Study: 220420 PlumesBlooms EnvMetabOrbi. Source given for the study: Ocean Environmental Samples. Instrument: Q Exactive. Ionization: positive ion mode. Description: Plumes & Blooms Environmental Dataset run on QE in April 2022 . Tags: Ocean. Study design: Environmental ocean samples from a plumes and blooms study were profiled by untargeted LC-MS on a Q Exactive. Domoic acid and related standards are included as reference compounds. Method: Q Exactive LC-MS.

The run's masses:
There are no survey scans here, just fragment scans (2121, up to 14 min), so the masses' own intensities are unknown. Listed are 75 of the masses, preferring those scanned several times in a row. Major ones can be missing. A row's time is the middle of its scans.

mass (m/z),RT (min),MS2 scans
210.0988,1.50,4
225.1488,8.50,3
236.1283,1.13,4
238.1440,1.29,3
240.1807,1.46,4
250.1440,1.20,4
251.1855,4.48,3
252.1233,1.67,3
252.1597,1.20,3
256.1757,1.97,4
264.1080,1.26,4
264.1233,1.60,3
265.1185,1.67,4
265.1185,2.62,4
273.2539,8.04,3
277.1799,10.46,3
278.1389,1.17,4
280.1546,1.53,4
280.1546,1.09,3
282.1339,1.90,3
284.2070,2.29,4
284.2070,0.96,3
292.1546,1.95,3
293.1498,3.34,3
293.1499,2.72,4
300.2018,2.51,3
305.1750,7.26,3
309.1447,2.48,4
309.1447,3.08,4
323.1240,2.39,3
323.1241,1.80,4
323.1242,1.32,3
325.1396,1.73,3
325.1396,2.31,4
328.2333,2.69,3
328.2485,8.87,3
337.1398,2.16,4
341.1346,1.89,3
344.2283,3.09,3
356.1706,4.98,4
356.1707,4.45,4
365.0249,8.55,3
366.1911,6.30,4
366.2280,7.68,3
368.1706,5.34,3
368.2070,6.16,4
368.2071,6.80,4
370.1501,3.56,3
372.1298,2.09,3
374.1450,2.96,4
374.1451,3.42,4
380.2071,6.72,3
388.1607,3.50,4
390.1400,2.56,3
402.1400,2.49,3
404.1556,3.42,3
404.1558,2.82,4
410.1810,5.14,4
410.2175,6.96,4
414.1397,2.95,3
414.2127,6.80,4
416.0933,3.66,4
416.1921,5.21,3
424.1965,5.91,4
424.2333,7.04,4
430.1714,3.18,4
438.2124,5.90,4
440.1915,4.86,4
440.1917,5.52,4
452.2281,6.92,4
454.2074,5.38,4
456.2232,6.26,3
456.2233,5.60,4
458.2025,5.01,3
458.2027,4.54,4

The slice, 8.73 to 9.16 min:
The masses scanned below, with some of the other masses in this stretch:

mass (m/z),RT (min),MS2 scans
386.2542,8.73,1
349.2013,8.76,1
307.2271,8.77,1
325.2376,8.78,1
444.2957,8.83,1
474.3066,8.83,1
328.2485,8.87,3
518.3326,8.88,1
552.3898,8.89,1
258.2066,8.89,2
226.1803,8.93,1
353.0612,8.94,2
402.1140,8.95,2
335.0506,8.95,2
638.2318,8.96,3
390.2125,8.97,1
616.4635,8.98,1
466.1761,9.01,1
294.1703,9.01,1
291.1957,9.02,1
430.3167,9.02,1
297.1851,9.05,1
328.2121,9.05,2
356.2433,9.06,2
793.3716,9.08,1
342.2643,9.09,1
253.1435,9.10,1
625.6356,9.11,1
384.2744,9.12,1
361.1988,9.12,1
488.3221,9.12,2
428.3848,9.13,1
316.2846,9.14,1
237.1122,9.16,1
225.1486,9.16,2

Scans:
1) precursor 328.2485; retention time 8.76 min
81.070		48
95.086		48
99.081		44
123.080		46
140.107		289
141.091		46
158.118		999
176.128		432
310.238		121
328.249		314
Level 3: C18H33NO4 | [M+H]+ | C1(=O)CC(O)C(CC(C)C)NC(=O)CCCCCCCC(C)O1 or isomer.
Peak assignments:
123.080 C8H11O+
140.107 C8H14NO+
158.118 C8H16NO2+
176.128 C8H18NO3+
310.238 C18H32NO3+
328.249 C18H34NO4+ (precursor)

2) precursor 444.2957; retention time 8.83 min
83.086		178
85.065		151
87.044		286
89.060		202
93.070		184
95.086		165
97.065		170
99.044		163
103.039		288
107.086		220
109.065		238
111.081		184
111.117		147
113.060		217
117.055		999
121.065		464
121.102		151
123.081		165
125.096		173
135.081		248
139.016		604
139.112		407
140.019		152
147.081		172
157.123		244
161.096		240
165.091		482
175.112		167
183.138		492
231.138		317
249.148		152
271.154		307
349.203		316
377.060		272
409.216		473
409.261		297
Ion C23H42NO7+, likely [M+NH4]+ of C23H38O7; structure open. A better scan would help confirm this. Confidence 0.92.
Peak assignments:
83.086 C6H11+
85.065 C5H9O+
87.044 C4H7O2+
89.060 C4H9O2+
93.070 C7H9+
95.086 C7H11+
97.065 C6H9O+
99.044 C5H7O2+
103.039 C4H7O3+
107.086 C8H11+
109.065 C7H9O+
111.081 C7H11O+
111.117 C8H15+
113.060 C6H9O2+
117.055 C5H9O3+
121.065 C8H9O+
121.102 C9H13+
123.081 C8H11O+
125.096 C8H13O+
135.081 C9H11O+
139.112 C9H15O+
147.081 C10H11O+
157.123 C9H17O2+
161.096 C11H13O+
165.091 C10H13O2+
175.112 C12H15O+
183.138 C11H19O2+
231.138 C15H19O2+
271.154 C14H23O5+

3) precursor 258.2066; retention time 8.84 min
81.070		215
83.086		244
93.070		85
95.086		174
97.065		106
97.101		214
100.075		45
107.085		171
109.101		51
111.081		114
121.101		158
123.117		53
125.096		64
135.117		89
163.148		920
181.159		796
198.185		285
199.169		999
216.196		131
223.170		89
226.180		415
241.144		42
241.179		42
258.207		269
Composition C14H28NO3+; not identified further. Confidence 1.00.
Peak assignments:
81.070 C6H9+
83.086 C6H11+
93.070 C7H9+
95.086 C7H11+
97.065 C6H9O+
97.101 C7H13+
100.075 C5H10NO+
107.085 C8H11+
109.101 C8H13+
111.081 C7H11O+
121.101 C9H13+
123.117 C9H15+
125.096 C8H13O+
135.117 C10H15+
163.148 C12H19+
181.159 C12H21O+
198.185 C12H24NO+
199.169 C12H23O2+
216.196 C12H26NO2+
223.170 C14H23O2+
226.180 C13H24NO2+
241.179 C14H25O3+
258.207 C14H28NO3+ (precursor)

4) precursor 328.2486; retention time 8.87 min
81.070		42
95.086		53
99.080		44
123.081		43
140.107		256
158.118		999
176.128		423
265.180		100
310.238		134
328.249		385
C18H33NO4, [M+H]+: CC(C)CC1NC(=O)CCCCCCCC(C)OC(=O)CC1O or an isomer (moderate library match).
Peak assignments:
123.081 C8H11O+
140.107 C8H14NO+
158.118 C8H16NO2+
176.128 C8H18NO3+
310.238 C18H32NO3+
328.249 C18H34NO4+ (precursor)

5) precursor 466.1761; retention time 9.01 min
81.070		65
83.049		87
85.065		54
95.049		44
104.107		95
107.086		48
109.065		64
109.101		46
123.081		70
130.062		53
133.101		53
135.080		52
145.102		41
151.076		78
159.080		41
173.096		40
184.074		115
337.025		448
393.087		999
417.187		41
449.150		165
Tentative formulas, best first: C28H24N3O4+ 0.86. Under C28H24N3O4+: fragments: 449.150 C28H21N2O4+, 393.087 C24H13N2O4+, 173.096 C12H13O+, 159.080 C11H11O+, 151.076 C9H11O2+, 145.102 C11H13+, 135.080 C9H11O+, 133.101 C10H13+, 123.081 C8H11O+, 109.101 C8H13+, 109.065 C7H9O+, 107.086 C8H11+, 95.049 C6H7O+, 85.065 C5H9O+, 83.049 C5H7O+, 81.070 C6H9+. Neutral losses: NH3 to 449.150.

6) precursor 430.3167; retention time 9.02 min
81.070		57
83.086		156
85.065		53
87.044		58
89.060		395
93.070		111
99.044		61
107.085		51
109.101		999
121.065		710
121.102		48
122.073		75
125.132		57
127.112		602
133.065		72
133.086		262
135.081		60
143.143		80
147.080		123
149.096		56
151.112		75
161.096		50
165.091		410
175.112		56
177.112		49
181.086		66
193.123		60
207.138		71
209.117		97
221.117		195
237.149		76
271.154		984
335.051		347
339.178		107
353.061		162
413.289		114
Best ion formula, uncertain: C23H44NO6+. Confidence 0.84.
Peak assignments:
81.070 C6H9+
83.086 C6H11+
85.065 C5H9O+
87.044 C4H7O2+
93.070 C7H9+
99.044 C5H7O2+
107.085 C8H11+
109.101 C8H13+
121.065 C8H9O+
121.102 C9H13+
125.132 C9H17+
127.112 C8H15O+
133.065 C9H9O+
135.081 C9H11O+
143.143 C9H19O+
147.080 C10H11O+
149.096 C10H13O+
151.112 C10H15O+
161.096 C11H13O+
165.091 C10H13O2+
175.112 C12H15O+
181.086 C10H13O3+
193.123 C12H17O2+
207.138 C13H19O2+
209.117 C12H17O3+
221.117 C13H17O3+
271.154 C14H23O5+

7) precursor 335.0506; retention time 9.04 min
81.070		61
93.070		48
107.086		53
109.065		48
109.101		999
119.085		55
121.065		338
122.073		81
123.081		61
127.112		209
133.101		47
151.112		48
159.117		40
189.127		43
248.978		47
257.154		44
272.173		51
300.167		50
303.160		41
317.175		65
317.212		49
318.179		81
Tentative formulas, best first: C14H16BrN4O+ 0.50; C17H16ClO3S+ 0.14. Small ions: 127.112 C8H15O+, 123.081 C8H11O+, 121.065 C8H9O+, 119.085 C9H11+, 109.101 C8H13+, 107.086 C8H11+, 81.070 C6H9+.

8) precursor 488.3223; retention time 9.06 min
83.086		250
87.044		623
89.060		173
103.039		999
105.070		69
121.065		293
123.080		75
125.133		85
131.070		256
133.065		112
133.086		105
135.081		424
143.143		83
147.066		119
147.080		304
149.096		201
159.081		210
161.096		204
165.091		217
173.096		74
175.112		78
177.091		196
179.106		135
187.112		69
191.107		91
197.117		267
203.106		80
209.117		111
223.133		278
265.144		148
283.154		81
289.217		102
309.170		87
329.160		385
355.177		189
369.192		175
Ion C25H46NO8+, likely [M+NH4]+ of C25H42O8; structure open. Confidence 0.95.
Peak assignments:
83.086 C6H11+
87.044 C4H7O2+
89.060 C4H9O2+
103.039 C4H7O3+
105.070 C8H9+
121.065 C8H9O+
123.080 C8H11O+
125.133 C9H17+
131.070 C6H11O3+
133.065 C9H9O+
133.086 C6H13O3+
135.081 C9H11O+
143.143 C9H19O+
147.066 C6H11O4+
147.080 C10H11O+
149.096 C10H13O+
159.081 C11H11O+
161.096 C11H13O+
165.091 C10H13O2+
173.096 C12H13O+
175.112 C12H15O+
177.091 C11H13O2+
187.112 C13H15O+
191.107 C12H15O2+
197.117 C11H17O3+
203.106 C13H15O2+
209.117 C12H17O3+
223.133 C13H19O3+
265.144 C15H21O4+
283.154 C15H23O5+
329.160 C16H25O7+

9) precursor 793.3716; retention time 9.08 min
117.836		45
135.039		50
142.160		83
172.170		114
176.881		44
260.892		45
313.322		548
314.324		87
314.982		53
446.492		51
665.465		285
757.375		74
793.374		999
Small ions: 172.170 C10H22NO+, 142.160 C9H20N+.

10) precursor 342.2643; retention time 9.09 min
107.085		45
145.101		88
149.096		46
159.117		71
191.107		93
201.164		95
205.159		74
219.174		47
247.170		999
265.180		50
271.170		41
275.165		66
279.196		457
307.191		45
Ion C19H36NO4+, likely [M+NH4]+ of C19H32O4; structure open. Confidence 0.89.
Peak assignments:
107.085 C8H11+
145.101 C11H13+
149.096 C10H13O+
159.117 C12H15+
247.170 C16H23O2+
265.180 C16H25O3+
279.196 C17H27O3+

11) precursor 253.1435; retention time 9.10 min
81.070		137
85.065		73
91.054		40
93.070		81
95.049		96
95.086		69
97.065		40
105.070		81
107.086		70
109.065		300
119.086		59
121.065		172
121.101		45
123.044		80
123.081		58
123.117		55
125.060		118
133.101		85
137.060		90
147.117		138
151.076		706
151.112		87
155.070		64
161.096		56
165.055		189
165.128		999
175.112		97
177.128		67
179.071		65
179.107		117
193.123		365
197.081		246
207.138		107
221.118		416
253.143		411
Composition C14H21O4+; not identified further. Confidence 1.00.
Peak assignments:
81.070 C6H9+
85.065 C5H9O+
91.054 C7H7+
93.070 C7H9+
95.049 C6H7O+
95.086 C7H11+
97.065 C6H9O+
105.070 C8H9+
107.086 C8H11+
109.065 C7H9O+
119.086 C9H11+
121.065 C8H9O+
121.101 C9H13+
123.044 C7H7O2+
123.081 C8H11O+
123.117 C9H15+
125.060 C7H9O2+
133.101 C10H13+
137.060 C8H9O2+
147.117 C11H15+
151.076 C9H11O2+
151.112 C10H15O+
155.070 C8H11O3+
161.096 C11H13O+
165.055 C9H9O3+
165.128 C11H17O+
175.112 C12H15O+
177.128 C12H17O+
179.071 C10H11O3+
179.107 C11H15O2+
193.123 C12H17O2+
197.081 C10H13O4+
207.138 C13H19O2+
221.118 C13H17O3+
253.143 C14H21O4+ (precursor)

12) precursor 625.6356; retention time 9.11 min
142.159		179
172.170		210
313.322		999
Best ion formula, uncertain: C38H81N4O2+. Confidence 0.69.
Peak assignments:
142.159 C9H20N+
172.170 C10H22NO+
313.322 C19H41N2O+

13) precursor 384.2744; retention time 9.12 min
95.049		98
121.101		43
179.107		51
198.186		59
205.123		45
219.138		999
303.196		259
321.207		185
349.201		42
Ion C21H38NO5+, likely [M+NH4]+ of C21H34O5; structure open. Much of the strong signal is not assigned to this ion.

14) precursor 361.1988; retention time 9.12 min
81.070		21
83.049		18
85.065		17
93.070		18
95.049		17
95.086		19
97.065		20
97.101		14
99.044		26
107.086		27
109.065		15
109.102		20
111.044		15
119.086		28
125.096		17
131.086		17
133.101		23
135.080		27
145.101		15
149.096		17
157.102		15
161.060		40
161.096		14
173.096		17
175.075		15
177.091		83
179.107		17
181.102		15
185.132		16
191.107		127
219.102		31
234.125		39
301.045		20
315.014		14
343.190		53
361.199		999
Small ions: 149.096 C10H13O+, 145.101 C11H13+, 135.080 C9H11O+, 133.101 C10H13+, 131.086 C10H11+, 125.096 C8H13O+, 119.086 C9H11+, 111.044 C6H7O2+, 109.102 C8H13+, 109.065 C7H9O+, 107.086 C8H11+, 99.044 C5H7O2+, 97.101 C7H13+, 97.065 C6H9O+, 95.086 C7H11+, 95.049 C6H7O+, 93.070 C7H9+, 85.065 C5H9O+, 83.049 C5H7O+, 81.070 C6H9+.

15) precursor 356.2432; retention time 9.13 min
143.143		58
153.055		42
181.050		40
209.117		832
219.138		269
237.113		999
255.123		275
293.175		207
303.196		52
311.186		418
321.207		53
Ion C19H34NO5+, likely [M+NH4]+ of C19H30O5; structure open. Confidence 0.85.
Peak assignments:
143.143 C9H19O+
153.055 C8H9O3+
181.050 C9H9O4+
209.117 C12H17O3+
255.123 C13H19O5+
293.175 C17H25O4+
303.196 C19H27O3+
311.186 C17H27O5+
321.207 C19H29O4+

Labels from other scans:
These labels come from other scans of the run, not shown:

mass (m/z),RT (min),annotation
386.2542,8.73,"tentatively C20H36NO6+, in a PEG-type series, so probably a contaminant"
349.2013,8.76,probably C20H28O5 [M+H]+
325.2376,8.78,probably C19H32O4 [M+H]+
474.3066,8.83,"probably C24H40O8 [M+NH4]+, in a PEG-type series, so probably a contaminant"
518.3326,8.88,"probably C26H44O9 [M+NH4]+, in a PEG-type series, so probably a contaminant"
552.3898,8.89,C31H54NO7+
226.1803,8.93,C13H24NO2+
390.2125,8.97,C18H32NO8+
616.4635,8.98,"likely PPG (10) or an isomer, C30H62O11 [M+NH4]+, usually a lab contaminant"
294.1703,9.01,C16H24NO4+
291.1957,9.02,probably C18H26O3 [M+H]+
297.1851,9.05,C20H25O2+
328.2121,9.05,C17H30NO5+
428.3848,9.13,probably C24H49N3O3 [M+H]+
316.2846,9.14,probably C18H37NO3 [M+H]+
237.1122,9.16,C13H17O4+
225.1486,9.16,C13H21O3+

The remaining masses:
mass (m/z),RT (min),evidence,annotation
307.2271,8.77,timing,probably [M+H-H2O]+ of the molecule that gives 325.2376 (C19H32O4)
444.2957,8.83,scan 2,probably C23H38O7 [M+NH4]+
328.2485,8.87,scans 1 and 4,"tentatively CC(C)CC1NC(=O)CCCCCCCC(C)OC(=O)CC1O or an isomer, C18H33NO4 [M+H]+"
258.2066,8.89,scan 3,C14H28NO3+
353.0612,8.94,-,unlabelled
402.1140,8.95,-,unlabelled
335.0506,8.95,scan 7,unlabelled
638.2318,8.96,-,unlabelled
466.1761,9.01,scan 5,unlabelled
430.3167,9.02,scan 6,tentatively C23H44NO6+
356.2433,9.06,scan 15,probably C19H30O5 [M+NH4]+
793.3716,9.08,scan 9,unlabelled
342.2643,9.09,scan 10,probably C19H32O4 [M+NH4]+
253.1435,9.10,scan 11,C14H21O4+
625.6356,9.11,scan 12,tentatively C38H81N4O2+
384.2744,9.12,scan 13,probably C21H34O5 [M+NH4]+ (the spectrum may be mixed)
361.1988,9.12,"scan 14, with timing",probably [M+Na]+ of the molecule that gives 356.2433 (C19H30O5)
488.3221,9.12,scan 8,probably C25H42O8 [M+NH4]+

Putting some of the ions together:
- At 8.78 min, 2 masses probably come from one molecule, C19H32O4: 325.2376 [M+H]+ and 307.2271 [M+H-H2O]+.
- At 9.06 min, 2 masses probably come from one molecule, C19H30O5: 356.2433 [M+NH4]+ and 361.1988 [M+Na]+.